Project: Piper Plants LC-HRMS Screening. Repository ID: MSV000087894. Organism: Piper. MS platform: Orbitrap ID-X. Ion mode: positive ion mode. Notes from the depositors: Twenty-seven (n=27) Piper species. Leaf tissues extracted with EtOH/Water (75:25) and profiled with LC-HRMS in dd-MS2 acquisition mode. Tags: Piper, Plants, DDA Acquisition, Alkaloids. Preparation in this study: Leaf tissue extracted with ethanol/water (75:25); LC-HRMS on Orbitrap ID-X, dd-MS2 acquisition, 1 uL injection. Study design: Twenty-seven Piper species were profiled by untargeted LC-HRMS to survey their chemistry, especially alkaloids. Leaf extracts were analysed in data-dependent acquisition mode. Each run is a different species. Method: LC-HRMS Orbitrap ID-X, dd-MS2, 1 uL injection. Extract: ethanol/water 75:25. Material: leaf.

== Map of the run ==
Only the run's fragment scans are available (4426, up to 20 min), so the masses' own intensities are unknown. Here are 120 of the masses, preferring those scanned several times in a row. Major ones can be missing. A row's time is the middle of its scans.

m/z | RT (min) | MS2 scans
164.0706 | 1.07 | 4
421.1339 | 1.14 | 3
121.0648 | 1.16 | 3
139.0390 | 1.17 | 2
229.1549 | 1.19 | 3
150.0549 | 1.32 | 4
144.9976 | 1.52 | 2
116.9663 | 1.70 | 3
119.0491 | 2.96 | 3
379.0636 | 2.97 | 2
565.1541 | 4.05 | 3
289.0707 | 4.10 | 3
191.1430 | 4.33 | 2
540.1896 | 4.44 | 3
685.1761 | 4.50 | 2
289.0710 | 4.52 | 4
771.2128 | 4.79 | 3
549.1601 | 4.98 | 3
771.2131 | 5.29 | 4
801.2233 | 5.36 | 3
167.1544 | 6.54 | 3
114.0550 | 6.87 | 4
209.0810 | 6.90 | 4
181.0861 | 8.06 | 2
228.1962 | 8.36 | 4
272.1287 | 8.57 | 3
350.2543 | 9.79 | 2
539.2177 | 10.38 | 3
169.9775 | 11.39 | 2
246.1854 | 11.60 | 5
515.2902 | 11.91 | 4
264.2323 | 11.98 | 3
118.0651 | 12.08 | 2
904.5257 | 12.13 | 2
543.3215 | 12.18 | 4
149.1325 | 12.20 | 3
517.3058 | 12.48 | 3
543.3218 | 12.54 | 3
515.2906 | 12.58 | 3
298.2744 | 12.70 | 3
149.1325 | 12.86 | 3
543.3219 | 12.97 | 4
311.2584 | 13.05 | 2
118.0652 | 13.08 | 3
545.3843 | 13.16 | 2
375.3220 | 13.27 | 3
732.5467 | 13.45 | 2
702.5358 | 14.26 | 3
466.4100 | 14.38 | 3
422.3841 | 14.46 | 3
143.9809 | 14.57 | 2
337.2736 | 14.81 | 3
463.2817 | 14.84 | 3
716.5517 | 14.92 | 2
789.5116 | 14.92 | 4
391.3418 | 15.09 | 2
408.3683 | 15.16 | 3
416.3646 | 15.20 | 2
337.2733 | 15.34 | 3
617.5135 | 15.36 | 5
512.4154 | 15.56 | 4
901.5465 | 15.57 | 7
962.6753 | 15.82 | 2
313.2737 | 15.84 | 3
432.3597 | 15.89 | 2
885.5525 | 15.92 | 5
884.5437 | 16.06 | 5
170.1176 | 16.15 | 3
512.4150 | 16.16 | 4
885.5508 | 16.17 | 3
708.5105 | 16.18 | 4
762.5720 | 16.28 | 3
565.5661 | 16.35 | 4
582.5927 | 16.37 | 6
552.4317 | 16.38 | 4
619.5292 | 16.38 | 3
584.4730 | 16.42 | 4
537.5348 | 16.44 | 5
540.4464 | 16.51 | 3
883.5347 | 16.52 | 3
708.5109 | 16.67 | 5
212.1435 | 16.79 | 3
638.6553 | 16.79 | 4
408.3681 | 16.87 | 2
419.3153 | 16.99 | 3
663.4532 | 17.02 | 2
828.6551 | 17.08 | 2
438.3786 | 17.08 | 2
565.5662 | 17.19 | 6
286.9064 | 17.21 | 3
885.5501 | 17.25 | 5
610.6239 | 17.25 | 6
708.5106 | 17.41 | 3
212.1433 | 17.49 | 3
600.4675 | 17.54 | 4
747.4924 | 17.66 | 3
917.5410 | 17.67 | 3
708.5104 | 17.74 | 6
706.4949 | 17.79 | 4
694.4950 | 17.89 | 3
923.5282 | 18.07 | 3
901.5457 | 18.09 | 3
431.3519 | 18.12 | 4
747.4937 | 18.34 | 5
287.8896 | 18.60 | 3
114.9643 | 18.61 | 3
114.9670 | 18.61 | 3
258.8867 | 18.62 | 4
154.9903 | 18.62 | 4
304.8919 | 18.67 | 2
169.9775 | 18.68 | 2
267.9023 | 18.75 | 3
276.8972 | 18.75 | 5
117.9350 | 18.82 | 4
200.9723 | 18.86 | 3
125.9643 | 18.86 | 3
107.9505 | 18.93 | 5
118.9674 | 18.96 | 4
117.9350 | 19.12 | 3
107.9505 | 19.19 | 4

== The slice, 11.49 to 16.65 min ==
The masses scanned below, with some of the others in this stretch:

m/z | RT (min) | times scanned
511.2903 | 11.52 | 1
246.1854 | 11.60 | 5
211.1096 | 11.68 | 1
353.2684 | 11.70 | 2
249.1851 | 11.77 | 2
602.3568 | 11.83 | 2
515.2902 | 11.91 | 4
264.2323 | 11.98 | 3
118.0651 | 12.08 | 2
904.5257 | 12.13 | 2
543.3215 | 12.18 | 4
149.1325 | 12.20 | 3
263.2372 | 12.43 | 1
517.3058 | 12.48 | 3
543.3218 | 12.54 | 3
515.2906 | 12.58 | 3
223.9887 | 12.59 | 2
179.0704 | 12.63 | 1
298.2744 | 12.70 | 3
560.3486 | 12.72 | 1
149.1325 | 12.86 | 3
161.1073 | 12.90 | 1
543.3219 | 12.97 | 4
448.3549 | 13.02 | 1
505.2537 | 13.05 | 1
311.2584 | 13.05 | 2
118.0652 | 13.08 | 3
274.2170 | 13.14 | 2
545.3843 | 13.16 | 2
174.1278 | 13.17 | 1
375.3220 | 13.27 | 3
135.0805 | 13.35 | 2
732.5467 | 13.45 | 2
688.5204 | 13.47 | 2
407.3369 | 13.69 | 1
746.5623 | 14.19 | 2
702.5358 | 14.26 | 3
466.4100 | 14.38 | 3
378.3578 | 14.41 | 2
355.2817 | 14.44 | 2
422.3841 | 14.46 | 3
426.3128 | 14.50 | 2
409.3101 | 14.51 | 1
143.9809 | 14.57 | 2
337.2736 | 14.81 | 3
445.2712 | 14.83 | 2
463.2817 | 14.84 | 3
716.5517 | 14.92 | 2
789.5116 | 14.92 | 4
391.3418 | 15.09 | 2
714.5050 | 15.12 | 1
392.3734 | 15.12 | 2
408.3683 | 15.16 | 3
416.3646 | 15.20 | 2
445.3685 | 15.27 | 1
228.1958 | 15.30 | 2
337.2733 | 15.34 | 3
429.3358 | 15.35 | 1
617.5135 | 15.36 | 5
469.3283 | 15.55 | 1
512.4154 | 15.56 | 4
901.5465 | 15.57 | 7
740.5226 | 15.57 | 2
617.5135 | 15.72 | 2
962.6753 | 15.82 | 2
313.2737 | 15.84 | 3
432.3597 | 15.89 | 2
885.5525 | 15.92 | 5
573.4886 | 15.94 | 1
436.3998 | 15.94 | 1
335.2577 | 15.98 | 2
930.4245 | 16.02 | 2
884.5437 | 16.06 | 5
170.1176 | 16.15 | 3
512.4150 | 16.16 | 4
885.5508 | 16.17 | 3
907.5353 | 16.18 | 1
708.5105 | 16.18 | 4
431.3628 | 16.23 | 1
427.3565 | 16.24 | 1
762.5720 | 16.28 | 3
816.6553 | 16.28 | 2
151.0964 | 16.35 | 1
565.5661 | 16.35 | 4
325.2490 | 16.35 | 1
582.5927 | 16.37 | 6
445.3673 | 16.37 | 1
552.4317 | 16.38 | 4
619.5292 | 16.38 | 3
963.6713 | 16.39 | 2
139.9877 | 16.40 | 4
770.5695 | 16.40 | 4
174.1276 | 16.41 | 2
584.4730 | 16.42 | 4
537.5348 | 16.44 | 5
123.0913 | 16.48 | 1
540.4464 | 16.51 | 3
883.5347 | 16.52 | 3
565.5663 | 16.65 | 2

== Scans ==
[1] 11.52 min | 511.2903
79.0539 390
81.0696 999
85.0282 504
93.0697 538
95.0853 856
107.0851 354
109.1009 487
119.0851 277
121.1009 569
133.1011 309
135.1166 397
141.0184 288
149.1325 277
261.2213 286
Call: Tentative composition C27H43O9+. Estimated probability 0.81.
Peak formulas, by exact mass:
m/z 79.0539 C6H7+
m/z 81.0696 C6H9+
m/z 85.0282 C4H5O2+
m/z 93.0697 C7H9+
m/z 95.0853 C7H11+
m/z 107.0851 C8H11+
m/z 109.1009 C8H13+
m/z 119.0851 C9H11+
m/z 121.1009 C9H13+
m/z 133.1011 C10H13+
m/z 135.1166 C10H15+
m/z 141.0184 C6H5O4+
m/z 149.1325 C11H17+
m/z 261.2213 C18H29O+

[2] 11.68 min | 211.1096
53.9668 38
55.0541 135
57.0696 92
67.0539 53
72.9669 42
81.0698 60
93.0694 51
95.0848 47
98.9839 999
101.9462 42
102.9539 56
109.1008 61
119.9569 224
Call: Tentative composition C8H20O4P+. Estimated probability 0.73.
Peak formulas, by exact mass:
m/z 55.0541 C4H7+
m/z 57.0696 C4H9+
m/z 67.0539 C5H7+
m/z 81.0698 C6H9+
m/z 93.0694 C7H9+
m/z 95.0848 C7H11+
m/z 98.9839 H4O4P+
m/z 109.1008 C8H13+

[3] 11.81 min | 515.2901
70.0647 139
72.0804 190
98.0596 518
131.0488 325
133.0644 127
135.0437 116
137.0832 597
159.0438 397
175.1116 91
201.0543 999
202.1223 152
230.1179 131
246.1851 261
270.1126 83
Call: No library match. Candidate ion formulas, none certain: C32H39N2O4+, score 0.52. If right, neutral C32H38N2O4, [M+H]+. Under C32H39N2O4+: fragments: 270.1126 C16H16NO3+, 246.1851 C16H24NO+, 230.1179 C14H16NO2+, 202.1223 C13H16NO+, 201.0543 C12H9O3+, 175.1116 C12H15O+, 159.0438 C10H7O2+, 135.0437 C8H7O2+, 133.0644 C9H9O+, 131.0488 C9H7O+, 98.0596 C5H8NO+, 72.0804 C4H10N+, 70.0647 C4H8N+.

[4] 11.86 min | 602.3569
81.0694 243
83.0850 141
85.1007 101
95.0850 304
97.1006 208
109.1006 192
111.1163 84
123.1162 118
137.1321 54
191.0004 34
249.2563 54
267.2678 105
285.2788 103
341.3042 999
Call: Tentatively the lipid SQMG 18:0 (C27H52O11S, [M+NH4]+). Estimated probability 0.60.
Peak formulas, by exact mass:
m/z 81.0694 C6H9+
m/z 83.0850 C6H11+
m/z 85.1007 C6H13+
m/z 95.0850 C7H11+
m/z 97.1006 C7H13+
m/z 109.1006 C8H13+
m/z 111.1163 C8H15+
m/z 123.1162 C9H15+
m/z 137.1321 C10H17+
m/z 249.2563 C18H33+
m/z 267.2678 C18H35O+
m/z 285.2788 C18H37O2+
m/z 341.3042 C21H41O3+

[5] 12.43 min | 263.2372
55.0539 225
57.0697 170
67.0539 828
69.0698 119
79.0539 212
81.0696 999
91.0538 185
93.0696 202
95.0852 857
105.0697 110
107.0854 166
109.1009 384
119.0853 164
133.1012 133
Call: Composition C18H31O+; not identified further. Estimated probability 1.00. Class: Fatty Acyls.
Peak formulas, by exact mass:
m/z 55.0539 C4H7+
m/z 57.0697 C4H9+
m/z 67.0539 C5H7+
m/z 69.0698 C5H9+
m/z 79.0539 C6H7+
m/z 81.0696 C6H9+
m/z 91.0538 C7H7+
m/z 93.0696 C7H9+
m/z 95.0852 C7H11+
m/z 105.0697 C8H9+
m/z 107.0854 C8H11+
m/z 109.1009 C8H13+
m/z 119.0853 C9H11+
m/z 133.1012 C10H13+

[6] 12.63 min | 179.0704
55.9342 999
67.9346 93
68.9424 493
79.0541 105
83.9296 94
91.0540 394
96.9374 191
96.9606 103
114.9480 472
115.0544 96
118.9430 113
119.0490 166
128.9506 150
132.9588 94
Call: C10H11O3+; most likely C10H10O3 as [M+H]+. No structure assigned. Much of the strong signal is not assigned to this ion.

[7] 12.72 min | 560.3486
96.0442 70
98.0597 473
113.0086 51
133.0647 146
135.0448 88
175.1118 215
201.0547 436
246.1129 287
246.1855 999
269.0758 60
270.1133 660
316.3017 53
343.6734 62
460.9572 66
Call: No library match. No confident formula. Fragments with one fitting formula: 98.0597 C5H8NO+, 96.0442 C5H6NO+.

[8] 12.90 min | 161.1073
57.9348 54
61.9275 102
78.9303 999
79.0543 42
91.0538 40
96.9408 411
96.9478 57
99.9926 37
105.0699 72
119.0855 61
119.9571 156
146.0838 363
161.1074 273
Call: C10H13N2+; most likely C10H12N2 as [M+H]+. No structure assigned. Much of the strong signal is not assigned to this ion.

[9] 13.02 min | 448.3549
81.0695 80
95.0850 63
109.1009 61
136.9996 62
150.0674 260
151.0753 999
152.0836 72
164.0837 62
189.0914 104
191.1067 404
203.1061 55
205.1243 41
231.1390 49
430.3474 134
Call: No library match. Candidate ion formulas, none certain: C24H51NO4P+, score 0.57; C26H46N3O3+, score 0.11. If right, neutral C24H50NO4P, [M+H]+. Under C24H51NO4P+: assigned ions: 136.9996 C3H6O4P+, 109.1009 C8H13+, 95.0850 C7H11+, 81.0695 C6H9+.

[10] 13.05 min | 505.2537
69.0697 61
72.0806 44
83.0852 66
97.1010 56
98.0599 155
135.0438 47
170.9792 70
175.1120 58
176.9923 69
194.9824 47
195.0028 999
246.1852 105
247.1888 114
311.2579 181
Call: Probably LPG 16:1, C22H43O9P, as [M+Na]+. Estimated probability 0.74.
Peak formulas, by exact mass:
m/z 69.0697 C5H9+
m/z 83.0852 C6H11+
m/z 97.1010 C7H13+
m/z 135.0438 C8H7O2+
m/z 175.1120 C12H15O+
m/z 176.9923 C3H7NaO5P+
m/z 195.0028 C3H9NaO6P+
m/z 311.2579 C19H35O3+

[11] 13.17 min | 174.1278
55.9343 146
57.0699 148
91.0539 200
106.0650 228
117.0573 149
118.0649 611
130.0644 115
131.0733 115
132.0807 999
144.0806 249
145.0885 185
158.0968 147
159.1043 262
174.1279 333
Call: [M+H]+ of C12H15N, probably 2,2,4-Trimethyl-1,2-dihydroquinoline, CC1=CC(C)(C)Nc2ccccc21. Estimated probability 0.86. Class: Quinolines and derivatives.
Peak formulas, by exact mass:
m/z 57.0699 C4H9+
m/z 91.0539 C7H7+ loss of C5H9N
m/z 106.0650 C7H8N+ loss of C5H8
m/z 117.0573 C8H7N+•
m/z 118.0649 C8H8N+ loss of C4H8
m/z 130.0644 C9H8N+ loss of C3H8
m/z 131.0733 C9H9N+•
m/z 132.0807 C9H10N+ loss of C3H6
m/z 144.0806 C10H10N+ loss of C2H6
m/z 145.0885 C10H11N+•
m/z 158.0968 C11H12N+ loss of CH4
m/z 159.1043 C11H13N+•
m/z 174.1279 precursor
Ranked candidates for C12H15N [M+H]+:
2,2,4-Trimethyl-1,2-dihydroquinoline, CC1=CC(C)(C)Nc2ccccc21: 0.86
other: 0.14

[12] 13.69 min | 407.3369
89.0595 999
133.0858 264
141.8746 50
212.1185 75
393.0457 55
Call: [M+H]+ of C22H46O6; probably Laureth-5, CCCCCCCCCCCCOCCOCCOCCOCCOCCO or a near isomer. Estimated probability 0.81.
Ranked candidates for C22H46O6 [M+H]+:
Laureth-5, CCCCCCCCCCCCOCCOCCOCCOCCOCCO: 0.43
CCCCCCOCCOCCOCCOCCOCCOCCCCCC: 0.12
CCCCCCCOCCOCCOCCOCCOCCOCCCCC: 0.10
CCCCCCCCCCC(C)OCCOCCOCCOCCOCCO: 0.03
CCCCCCCCOCCOCCOCCOCCOCCOCCCC: 0.03
other: 0.29

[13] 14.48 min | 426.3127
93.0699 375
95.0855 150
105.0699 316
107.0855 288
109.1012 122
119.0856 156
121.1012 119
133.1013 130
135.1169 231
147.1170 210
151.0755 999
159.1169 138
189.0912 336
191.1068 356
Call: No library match. Candidate ion formulas, none certain: C24H45NO3P+, score 0.08. Fragments with one fitting formula: 159.1169 C12H15+, 151.0755 C9H11O2+, 147.1170 C11H15+, 135.1169 C10H15+, 133.1013 C10H13+, 121.1012 C9H13+, 119.0856 C9H11+, 109.1012 C8H13+, 107.0855 C8H11+, 105.0699 C8H9+, 95.0855 C7H11+, 93.0699 C7H9+.

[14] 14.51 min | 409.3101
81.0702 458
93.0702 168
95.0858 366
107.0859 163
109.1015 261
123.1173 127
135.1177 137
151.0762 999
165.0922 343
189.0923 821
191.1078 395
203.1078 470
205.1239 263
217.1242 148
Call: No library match. No confident formula. Fragments with one fitting formula: 109.1015 C8H13+, 95.0858 C7H11+, 93.0702 C7H9+, 81.0702 C6H9+.

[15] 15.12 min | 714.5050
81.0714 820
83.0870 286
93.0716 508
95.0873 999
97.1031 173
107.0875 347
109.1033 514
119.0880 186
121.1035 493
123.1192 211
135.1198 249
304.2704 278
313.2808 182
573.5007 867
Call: Tentative composition C39H73NO8P+. Much of the strong signal is not assigned to this ion.

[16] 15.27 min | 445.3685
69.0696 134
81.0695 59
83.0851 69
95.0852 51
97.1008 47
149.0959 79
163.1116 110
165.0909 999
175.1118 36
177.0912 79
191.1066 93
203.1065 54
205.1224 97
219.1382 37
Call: C29H49O3+; most likely C29H48O3 as [M+H]+. No structure assigned. Estimated probability 0.72. Class: Prenol lipids.
Peak formulas, by exact mass:
m/z 69.0696 C5H9+
m/z 81.0695 C6H9+
m/z 83.0851 C6H11+
m/z 95.0852 C7H11+
m/z 97.1008 C7H13+
m/z 149.0959 C10H13O+
m/z 163.1116 C11H15O+
m/z 165.0909 C10H13O2+
m/z 177.0912 C11H13O2+
m/z 191.1066 C12H15O2+
m/z 203.1065 C13H15O2+
m/z 205.1224 C13H17O2+
Ranked candidates for C29H48O3 [M+H]+:
Cc1c(C)c2c(c(C)c1O)CC(=O)C(C)(CCCC(C)CCCC(C)CCCC(C)C)O2: 0.09
Cc1c(C)c2c(c(C)c1O)CCC(C)(CCCC(C)CCCC(C)CCCC1(C)CO1)O2 (in silico): 0.07
Cc1c(C)c2c(c(C)c1O)CCC(C)(CCCC(C)CCCC(C)CCC1OC1(C)C)O2 (in silico): 0.03
other: 0.81

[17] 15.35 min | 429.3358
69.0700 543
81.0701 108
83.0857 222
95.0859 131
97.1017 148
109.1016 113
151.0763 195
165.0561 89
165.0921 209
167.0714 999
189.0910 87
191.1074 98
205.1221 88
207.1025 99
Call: Composition C28H45O3+; not identified further.

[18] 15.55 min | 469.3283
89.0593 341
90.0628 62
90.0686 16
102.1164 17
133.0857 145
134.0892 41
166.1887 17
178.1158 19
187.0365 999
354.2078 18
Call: Tentative composition C28H46NaO4+. This ion alone may not settle the call. Estimated probability 0.89.
Peak formulas, by exact mass:
m/z 187.0365 C9H8NaO3+

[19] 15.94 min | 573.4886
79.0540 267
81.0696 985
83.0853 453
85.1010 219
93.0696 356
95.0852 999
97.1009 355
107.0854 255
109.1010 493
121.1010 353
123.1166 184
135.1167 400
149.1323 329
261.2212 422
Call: Tentative composition C37H65O4+. This scan alone may not settle the call. Estimated probability 0.68.
Peak formulas, by exact mass:
m/z 79.0540 C6H7+
m/z 81.0696 C6H9+
m/z 83.0853 C6H11+
m/z 85.1010 C6H13+
m/z 93.0696 C7H9+
m/z 95.0852 C7H11+
m/z 97.1009 C7H13+
m/z 107.0854 C8H11+
m/z 109.1010 C8H13+
m/z 121.1010 C9H13+
m/z 123.1166 C9H15+
m/z 135.1167 C10H15+
m/z 149.1323 C11H17+
m/z 261.2212 C18H29O+

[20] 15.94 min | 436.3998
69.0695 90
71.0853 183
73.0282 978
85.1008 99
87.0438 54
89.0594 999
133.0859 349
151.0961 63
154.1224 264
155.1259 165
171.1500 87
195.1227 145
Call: Tentative composition C24H54NO5+. Estimated probability 0.78.
Peak formulas, by exact mass:
m/z 69.0695 C5H9+
m/z 71.0853 C5H11+
m/z 73.0282 C3H5O2+
m/z 85.1008 C6H13+
m/z 87.0438 C4H7O2+
m/z 151.0961 C6H15O4+
m/z 154.1224 C9H16NO+
m/z 195.1227 C8H19O5+

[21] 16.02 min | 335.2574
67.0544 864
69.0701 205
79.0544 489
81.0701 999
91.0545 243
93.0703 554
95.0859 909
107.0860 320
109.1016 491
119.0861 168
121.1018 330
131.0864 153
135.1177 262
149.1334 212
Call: Tentatively the lipid MG 18:3 (C21H36O4, [M+H-H2O]+). Estimated probability 0.68.
Peak formulas, by exact mass:
m/z 67.0544 C5H7+
m/z 69.0701 C5H9+
m/z 79.0544 C6H7+
m/z 81.0701 C6H9+
m/z 91.0545 C7H7+
m/z 93.0703 C7H9+
m/z 95.0859 C7H11+
m/z 107.0860 C8H11+
m/z 109.1016 C8H13+
m/z 119.0861 C9H11+
m/z 121.1018 C9H13+

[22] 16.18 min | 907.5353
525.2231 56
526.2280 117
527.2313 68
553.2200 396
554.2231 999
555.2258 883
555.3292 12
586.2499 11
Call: Tentative composition C55H72N4NaO6+. Estimated probability 0.51.
Peak formulas, by exact mass:
m/z 525.2231 C31H34NaO6+
m/z 553.2200 C33H30N4NaO3+
Ranked candidates for C55H72N4O6 [M+Na]+:
Pheophytin-b, C=Cc1c(C)c2cc3nc(c4c5[nH]c(cc6nc(cc1[nH]2)C(C=O)=C6CC)c(C)c5C(=O)C4C(=O)OC)C(CCC(=O)OCC=C(C)CCCC(C)CCCC(C)CCCC(C)C)C3C: 0.12
other: 0.88

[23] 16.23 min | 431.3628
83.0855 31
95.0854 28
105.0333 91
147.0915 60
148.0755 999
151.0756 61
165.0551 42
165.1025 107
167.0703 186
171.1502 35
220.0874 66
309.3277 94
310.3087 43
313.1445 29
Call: C27H47N2O2+; most likely C27H46N2O2 as [M+H]+. No structure assigned. Estimated probability 0.95.
Peak formulas, by exact mass:
m/z 105.0333 C7H5O+
m/z 147.0915 C9H11N2+
m/z 148.0755 C9H10NO+
m/z 151.0756 C9H11O2+
m/z 165.1025 C9H13N2O+

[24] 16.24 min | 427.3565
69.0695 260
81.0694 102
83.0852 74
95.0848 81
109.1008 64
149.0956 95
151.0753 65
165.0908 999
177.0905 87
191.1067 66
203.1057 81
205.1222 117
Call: Composition C29H47O2+; not identified further. Estimated probability 0.99. Class: Prenol lipids.
Peak formulas, by exact mass:
m/z 69.0695 C5H9+
m/z 81.0694 C6H9+
m/z 83.0852 C6H11+
m/z 95.0848 C7H11+
m/z 109.1008 C8H13+
m/z 149.0956 C10H13O+
m/z 151.0753 C9H11O2+
m/z 165.0908 C10H13O2+
m/z 177.0905 C11H13O2+
m/z 191.1067 C12H15O2+
m/z 203.1057 C13H15O2+
m/z 205.1222 C13H17O2+

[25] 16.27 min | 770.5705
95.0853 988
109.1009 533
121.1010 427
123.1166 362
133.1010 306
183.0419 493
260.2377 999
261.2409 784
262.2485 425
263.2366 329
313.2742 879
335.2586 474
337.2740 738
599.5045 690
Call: Tentative composition C43H81NO8P+. Estimated probability 0.83. Class: Glycerophospholipids.
Peak formulas, by exact mass:
m/z 95.0853 C7H11+
m/z 109.1009 C8H13+
m/z 121.1010 C9H13+
m/z 123.1166 C9H15+
m/z 133.1010 C10H13+
m/z 183.0419 C5H12O5P+
m/z 260.2377 C18H30N+
m/z 263.2366 C18H31O+
m/z 313.2742 C19H37O3+
m/z 335.2586 C21H35O3+
m/z 337.2740 C21H37O3+

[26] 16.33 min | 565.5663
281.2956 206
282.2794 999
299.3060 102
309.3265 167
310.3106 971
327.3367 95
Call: [M+H]+ of C36H72N2O2; probably N-[2-(hexadecanoylamino)ethyl]octadecanamide, CCCCCCCCCCCCCCCCCC(=O)NCCNC(=O)CCCCCCCCCCCCCCC or a near isomer. Estimated probability 0.73. Class: Fatty Acyls.
Peak formulas, by exact mass:
m/z 281.2956 C18H37N2+
m/z 282.2794 C18H36NO+
m/z 299.3060 C18H39N2O+
m/z 309.3265 C20H41N2+
m/z 310.3106 C20H40NO+
m/z 327.3367 C20H43N2O+

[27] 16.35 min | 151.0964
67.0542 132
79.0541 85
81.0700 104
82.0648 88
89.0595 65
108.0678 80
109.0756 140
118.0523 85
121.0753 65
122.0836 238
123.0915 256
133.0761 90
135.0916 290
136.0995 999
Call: Composition C6H15O4+; not identified further. This scan alone may not settle the call. Much of the strong signal is not assigned to this ion.

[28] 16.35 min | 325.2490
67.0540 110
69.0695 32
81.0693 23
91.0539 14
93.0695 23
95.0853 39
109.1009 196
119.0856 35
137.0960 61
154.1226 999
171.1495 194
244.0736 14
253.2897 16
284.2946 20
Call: C18H33N2O3+; most likely C18H32N2O3 as [M+H]+. No structure assigned. Estimated probability 0.86.
Peak formulas, by exact mass:
m/z 67.0540 C5H7+
m/z 109.1009 C8H13+
m/z 137.0960 C9H13O+
m/z 154.1226 C9H16NO+
m/z 171.1495 C9H19N2O+

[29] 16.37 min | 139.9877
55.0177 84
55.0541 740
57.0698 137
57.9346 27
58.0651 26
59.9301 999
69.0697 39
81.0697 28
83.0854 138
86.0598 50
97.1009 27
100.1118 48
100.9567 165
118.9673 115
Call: Reads as inorganic or metal-containing ion. This scan alone may not settle the call. Estimated probability 0.59.

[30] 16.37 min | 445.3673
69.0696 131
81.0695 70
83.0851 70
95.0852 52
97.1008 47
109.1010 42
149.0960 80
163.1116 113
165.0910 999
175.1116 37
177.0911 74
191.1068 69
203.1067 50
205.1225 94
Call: Composition C29H49O3+; not identified further. Estimated probability 1.00. Class: Prenol lipids.
Peak formulas, by exact mass:
m/z 69.0696 C5H9+
m/z 81.0695 C6H9+
m/z 83.0851 C6H11+
m/z 95.0852 C7H11+
m/z 97.1008 C7H13+
m/z 109.1010 C8H13+
m/z 149.0960 C10H13O+
m/z 163.1116 C11H15O+
m/z 165.0910 C10H13O2+
m/z 177.0911 C11H13O2+
m/z 191.1068 C12H15O2+
m/z 203.1067 C13H15O2+
m/z 205.1225 C13H17O2+

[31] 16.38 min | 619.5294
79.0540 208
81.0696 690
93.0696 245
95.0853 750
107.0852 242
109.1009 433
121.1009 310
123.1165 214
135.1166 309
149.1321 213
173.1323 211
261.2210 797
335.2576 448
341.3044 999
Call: C39H71O5+; most likely C39H70O5 as [M+H]+. No structure assigned. Estimated probability 0.98.
Peak formulas, by exact mass:
m/z 79.0540 C6H7+
m/z 81.0696 C6H9+
m/z 93.0696 C7H9+
m/z 95.0853 C7H11+
m/z 107.0852 C8H11+
m/z 109.1009 C8H13+
m/z 121.1009 C9H13+
m/z 123.1165 C9H15+
m/z 135.1166 C10H15+
m/z 149.1321 C11H17+
m/z 173.1323 C13H17+
m/z 261.2210 C18H29O+
m/z 335.2576 C21H35O3+
m/z 341.3044 C21H41O3+

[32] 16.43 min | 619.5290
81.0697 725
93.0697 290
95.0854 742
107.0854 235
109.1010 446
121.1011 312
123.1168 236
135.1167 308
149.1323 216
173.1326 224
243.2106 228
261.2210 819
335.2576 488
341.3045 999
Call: C39H71O5+; most likely C39H70O5 as [M+H]+. No structure assigned. Estimated probability 0.98. Class: Glycerolipids.
Peak formulas, by exact mass:
m/z 81.0697 C6H9+
m/z 93.0697 C7H9+
m/z 95.0854 C7H11+
m/z 107.0854 C8H11+
m/z 109.1010 C8H13+
m/z 121.1011 C9H13+
m/z 123.1168 C9H15+
m/z 135.1167 C10H15+
m/z 149.1323 C11H17+
m/z 173.1326 C13H17+
m/z 243.2106 C18H27+
m/z 261.2210 C18H29O+
m/z 335.2576 C21H35O3+
m/z 341.3045 C21H41O3+

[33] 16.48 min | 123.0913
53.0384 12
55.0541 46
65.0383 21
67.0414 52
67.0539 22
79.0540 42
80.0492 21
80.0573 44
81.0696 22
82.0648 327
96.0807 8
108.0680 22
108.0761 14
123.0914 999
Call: Tentative: 2,3,5-Trimethylpyrazine (C7H10N2, [M+H]+), Cc1cnc(C)c(C)n1, or a close isomer.
Peak formulas, by exact mass:
m/z 53.0384 C4H5+ loss of C3H6N2
m/z 55.0541 C4H7+ loss of C3H4N2
m/z 80.0492 C5H6N+ loss of C2H5N
m/z 82.0648 C5H8N+ loss of C2H3N
m/z 96.0807 C6H10N+ loss of HCN
m/z 123.0914 precursor

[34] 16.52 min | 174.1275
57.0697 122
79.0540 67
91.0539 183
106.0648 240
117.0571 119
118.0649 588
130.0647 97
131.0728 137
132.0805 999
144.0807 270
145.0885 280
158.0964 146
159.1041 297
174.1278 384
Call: [M+H]+, C12H15N, c1ccc2c(c1)NC(C)(C)C=C2C, 2,2,4-Trimethyl-1,2-dihydroquinoline [level 2] Isomers are not excluded. Belongs to Quinolines and derivatives.
Peak formulas, by exact mass:
m/z 57.0697 C4H9+
m/z 79.0540 C6H7+ loss of C6H9N
m/z 91.0539 C7H7+ loss of C5H9N
m/z 106.0648 C7H8N+ loss of C5H8
m/z 117.0571 C8H7N+•
m/z 118.0649 C8H8N+ loss of C4H8
m/z 130.0647 C9H8N+ loss of C3H8
m/z 131.0728 C9H9N+•
m/z 132.0805 C9H10N+ loss of C3H6
m/z 144.0807 C10H10N+ loss of C2H6
m/z 145.0885 C10H11N+•
m/z 158.0964 C11H12N+ loss of CH4
m/z 159.1041 C11H13N+•
m/z 174.1278 precursor

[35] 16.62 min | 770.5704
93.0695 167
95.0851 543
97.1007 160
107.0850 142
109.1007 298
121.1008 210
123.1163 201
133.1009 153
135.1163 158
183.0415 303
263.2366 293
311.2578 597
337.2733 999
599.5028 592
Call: C43H81NO8P+; most likely C43H77O8P as [M+NH4]+. No structure assigned. Estimated probability 0.82.
Peak formulas, by exact mass:
m/z 93.0695 C7H9+
m/z 95.0851 C7H11+
m/z 97.1007 C7H13+
m/z 107.0850 C8H11+
m/z 109.1007 C8H13+
m/z 121.1008 C9H13+
m/z 123.1163 C9H15+
m/z 133.1009 C10H13+
m/z 135.1163 C10H15+
m/z 183.0415 C5H12O5P+
m/z 263.2366 C18H31O+
m/z 311.2578 C19H35O3+
m/z 337.2733 C21H37O3+
m/z 599.5028 C39H67O4+
Ranked candidates for C43H77O8P [M+NH4]+:
CCCCCC=CCC=CCCCCCCCCCC(=O)OC(COC(=O)CCCCCCCC=CCC=CCCCCC)COP(=O)(O)OCC: 0.07
CCCCCC=CCC=CCCCCCCCC(=O)OCC(COP(=O)(O)OCCCC)OC(=O)CCCCCCCC=CCC=CCCCCC (in silico): 0.03
other: 0.90

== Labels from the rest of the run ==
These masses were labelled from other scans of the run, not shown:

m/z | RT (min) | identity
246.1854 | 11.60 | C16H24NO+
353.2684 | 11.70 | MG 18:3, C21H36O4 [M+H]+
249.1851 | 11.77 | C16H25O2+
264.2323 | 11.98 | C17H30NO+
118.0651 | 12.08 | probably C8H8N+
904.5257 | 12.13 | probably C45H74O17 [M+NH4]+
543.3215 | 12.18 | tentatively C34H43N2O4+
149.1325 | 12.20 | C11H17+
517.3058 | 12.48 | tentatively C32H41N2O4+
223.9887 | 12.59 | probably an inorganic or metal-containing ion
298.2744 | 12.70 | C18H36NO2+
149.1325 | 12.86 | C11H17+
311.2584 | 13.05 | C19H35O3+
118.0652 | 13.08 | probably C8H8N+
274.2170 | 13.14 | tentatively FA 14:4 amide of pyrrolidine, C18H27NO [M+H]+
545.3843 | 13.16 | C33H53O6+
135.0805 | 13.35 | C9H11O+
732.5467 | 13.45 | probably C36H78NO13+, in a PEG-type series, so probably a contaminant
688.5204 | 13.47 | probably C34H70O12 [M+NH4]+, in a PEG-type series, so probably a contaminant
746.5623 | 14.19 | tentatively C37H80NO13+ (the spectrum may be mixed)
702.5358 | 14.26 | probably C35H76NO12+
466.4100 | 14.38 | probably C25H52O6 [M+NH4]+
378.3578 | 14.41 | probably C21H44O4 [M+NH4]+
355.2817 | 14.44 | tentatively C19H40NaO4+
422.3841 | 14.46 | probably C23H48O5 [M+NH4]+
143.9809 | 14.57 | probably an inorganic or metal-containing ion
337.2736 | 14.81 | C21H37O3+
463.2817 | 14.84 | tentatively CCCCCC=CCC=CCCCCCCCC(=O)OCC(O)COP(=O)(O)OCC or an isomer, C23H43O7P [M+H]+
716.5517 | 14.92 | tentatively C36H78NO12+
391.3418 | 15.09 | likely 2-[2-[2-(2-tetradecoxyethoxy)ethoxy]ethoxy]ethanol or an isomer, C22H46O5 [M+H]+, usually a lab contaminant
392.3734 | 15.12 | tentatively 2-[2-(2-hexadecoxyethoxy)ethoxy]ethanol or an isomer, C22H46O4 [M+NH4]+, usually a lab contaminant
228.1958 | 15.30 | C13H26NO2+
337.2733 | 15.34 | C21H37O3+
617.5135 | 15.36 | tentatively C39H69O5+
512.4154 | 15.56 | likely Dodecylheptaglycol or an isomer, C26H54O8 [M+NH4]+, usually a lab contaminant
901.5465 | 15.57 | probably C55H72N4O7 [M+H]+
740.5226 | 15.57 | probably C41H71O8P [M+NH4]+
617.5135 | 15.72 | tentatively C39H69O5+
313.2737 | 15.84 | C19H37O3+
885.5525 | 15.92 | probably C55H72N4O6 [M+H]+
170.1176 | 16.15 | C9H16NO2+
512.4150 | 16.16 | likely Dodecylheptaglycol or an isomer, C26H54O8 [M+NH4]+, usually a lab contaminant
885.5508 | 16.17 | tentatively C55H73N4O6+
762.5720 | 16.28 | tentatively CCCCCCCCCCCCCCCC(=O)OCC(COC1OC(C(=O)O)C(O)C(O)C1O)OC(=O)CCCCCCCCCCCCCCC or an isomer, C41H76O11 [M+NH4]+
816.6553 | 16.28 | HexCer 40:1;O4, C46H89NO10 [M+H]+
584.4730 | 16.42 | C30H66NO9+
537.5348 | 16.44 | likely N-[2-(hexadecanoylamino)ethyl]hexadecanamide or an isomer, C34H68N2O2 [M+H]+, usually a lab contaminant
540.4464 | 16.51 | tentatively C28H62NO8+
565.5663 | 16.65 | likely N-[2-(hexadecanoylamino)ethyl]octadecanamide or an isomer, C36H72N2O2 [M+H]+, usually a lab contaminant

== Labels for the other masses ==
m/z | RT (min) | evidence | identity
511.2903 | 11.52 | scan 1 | tentatively C27H43O9+
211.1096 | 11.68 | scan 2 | tentatively C8H20O4P+
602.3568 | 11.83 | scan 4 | tentatively SQMG 18:0, C27H52O11S [M+NH4]+
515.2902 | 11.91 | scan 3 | unknown
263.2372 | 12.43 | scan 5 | C18H31O+
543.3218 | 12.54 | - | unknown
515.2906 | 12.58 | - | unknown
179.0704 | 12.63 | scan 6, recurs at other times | probably C10H10O3 [M+H]+ (the spectrum may be mixed) (perhaps background, or a peak's tail)
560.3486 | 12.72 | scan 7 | unknown
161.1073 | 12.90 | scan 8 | probably C10H12N2 [M+H]+ (the spectrum may be mixed)
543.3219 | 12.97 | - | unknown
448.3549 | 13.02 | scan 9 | unknown
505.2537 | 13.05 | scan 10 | likely LPG 16:1, C22H43O9P [M+Na]+
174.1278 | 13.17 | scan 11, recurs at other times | likely 2,2,4-Trimethyl-1,2-dihydroquinoline, C12H15N [M+H]+, usually a lab contaminant (perhaps background, or a peak's tail)
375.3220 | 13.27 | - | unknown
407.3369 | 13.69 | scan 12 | likely Laureth-5 or an isomer, C22H46O6 [M+H]+, usually a lab contaminant
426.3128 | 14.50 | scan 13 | unknown
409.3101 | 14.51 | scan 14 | unknown
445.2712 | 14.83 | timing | probably [M+H-H2O]+ of the molecule that gives 463.2817 (tentatively CCCCCC=CCC=CCCCCCCCC(=O)OCC(O)COP(=O)(O)OCC or an isomer)
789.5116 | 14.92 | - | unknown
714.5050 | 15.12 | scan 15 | tentatively C39H73NO8P+ (the spectrum may be mixed)
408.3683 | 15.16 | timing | probably [M+NH4]+ of the molecule that gives 391.3418 (C22H46O5), usually a lab contaminant
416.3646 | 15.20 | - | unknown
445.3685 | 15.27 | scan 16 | probably C29H48O3 [M+H]+
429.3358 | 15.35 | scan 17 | probably C28H45O3+
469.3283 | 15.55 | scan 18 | tentatively C28H46NaO4+
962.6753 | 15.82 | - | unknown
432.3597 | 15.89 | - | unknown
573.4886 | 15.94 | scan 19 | tentatively C37H65O4+
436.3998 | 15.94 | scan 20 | tentatively C24H54NO5+
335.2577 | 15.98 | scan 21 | tentatively MG 18:3, C21H36O4 [M+H-H2O]+
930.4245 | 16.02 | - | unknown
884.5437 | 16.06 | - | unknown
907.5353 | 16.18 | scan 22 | tentatively C55H72N4NaO6+
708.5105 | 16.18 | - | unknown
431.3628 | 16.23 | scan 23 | probably C27H46N2O2 [M+H]+
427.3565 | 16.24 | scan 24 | C29H47O2+
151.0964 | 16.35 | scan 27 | probably C6H15O4+ (the spectrum may be mixed)
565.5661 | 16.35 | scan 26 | likely N-[2-(hexadecanoylamino)ethyl]octadecanamide or an isomer, C36H72N2O2 [M+H]+, usually a lab contaminant
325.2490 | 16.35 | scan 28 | probably C18H32N2O3 [M+H]+
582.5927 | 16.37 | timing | probably [M+NH4]+ of the molecule that gives 565.5661 (likely N-[2-(hexadecanoylamino)ethyl]octadecanamide or an isomer), usually a lab contaminant
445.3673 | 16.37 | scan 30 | C29H49O3+
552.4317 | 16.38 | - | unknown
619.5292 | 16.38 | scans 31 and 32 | probably C39H70O5 [M+H]+
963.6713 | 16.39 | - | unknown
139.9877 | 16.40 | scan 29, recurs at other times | probably an inorganic or metal-containing ion (perhaps background, or a peak's tail)
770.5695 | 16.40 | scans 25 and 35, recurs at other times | probably C43H77O8P [M+NH4]+ (perhaps background, or a peak's tail)
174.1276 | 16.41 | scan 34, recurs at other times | putatively 2,2,4-Trimethyl-1,2-dihydroquinoline, C12H15N [M+H]+, usually a lab contaminant (perhaps background, or a peak's tail)
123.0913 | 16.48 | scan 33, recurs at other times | tentatively 2,3,5-Trimethylpyrazine or an isomer, C7H10N2 [M+H]+ (perhaps background, or a peak's tail)
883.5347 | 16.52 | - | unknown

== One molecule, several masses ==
- At 14.84 min, 2 masses probably come from one molecule, tentatively CCCCCC=CCC=CCCCCCCCC(=O)OCC(O)COP(=O)(O)OCC or an isomer (C23H43O7P): 463.2817 [M+H]+ and 445.2712 [M+H-H2O]+.
- At 15.09 min, 2 masses probably come from one molecule, likely 2-[2-[2-(2-tetradecoxyethoxy)ethoxy]ethoxy]ethanol or an isomer (C22H46O5), usually a lab contaminant: 391.3418 [M+H]+ and 408.3683 [M+NH4]+.
- At 16.35 min, 2 masses probably come from one molecule, likely N-[2-(hexadecanoylamino)ethyl]octadecanamide or an isomer (C36H72N2O2), usually a lab contaminant: 565.5661 [M+H]+ and 582.5927 [M+NH4]+.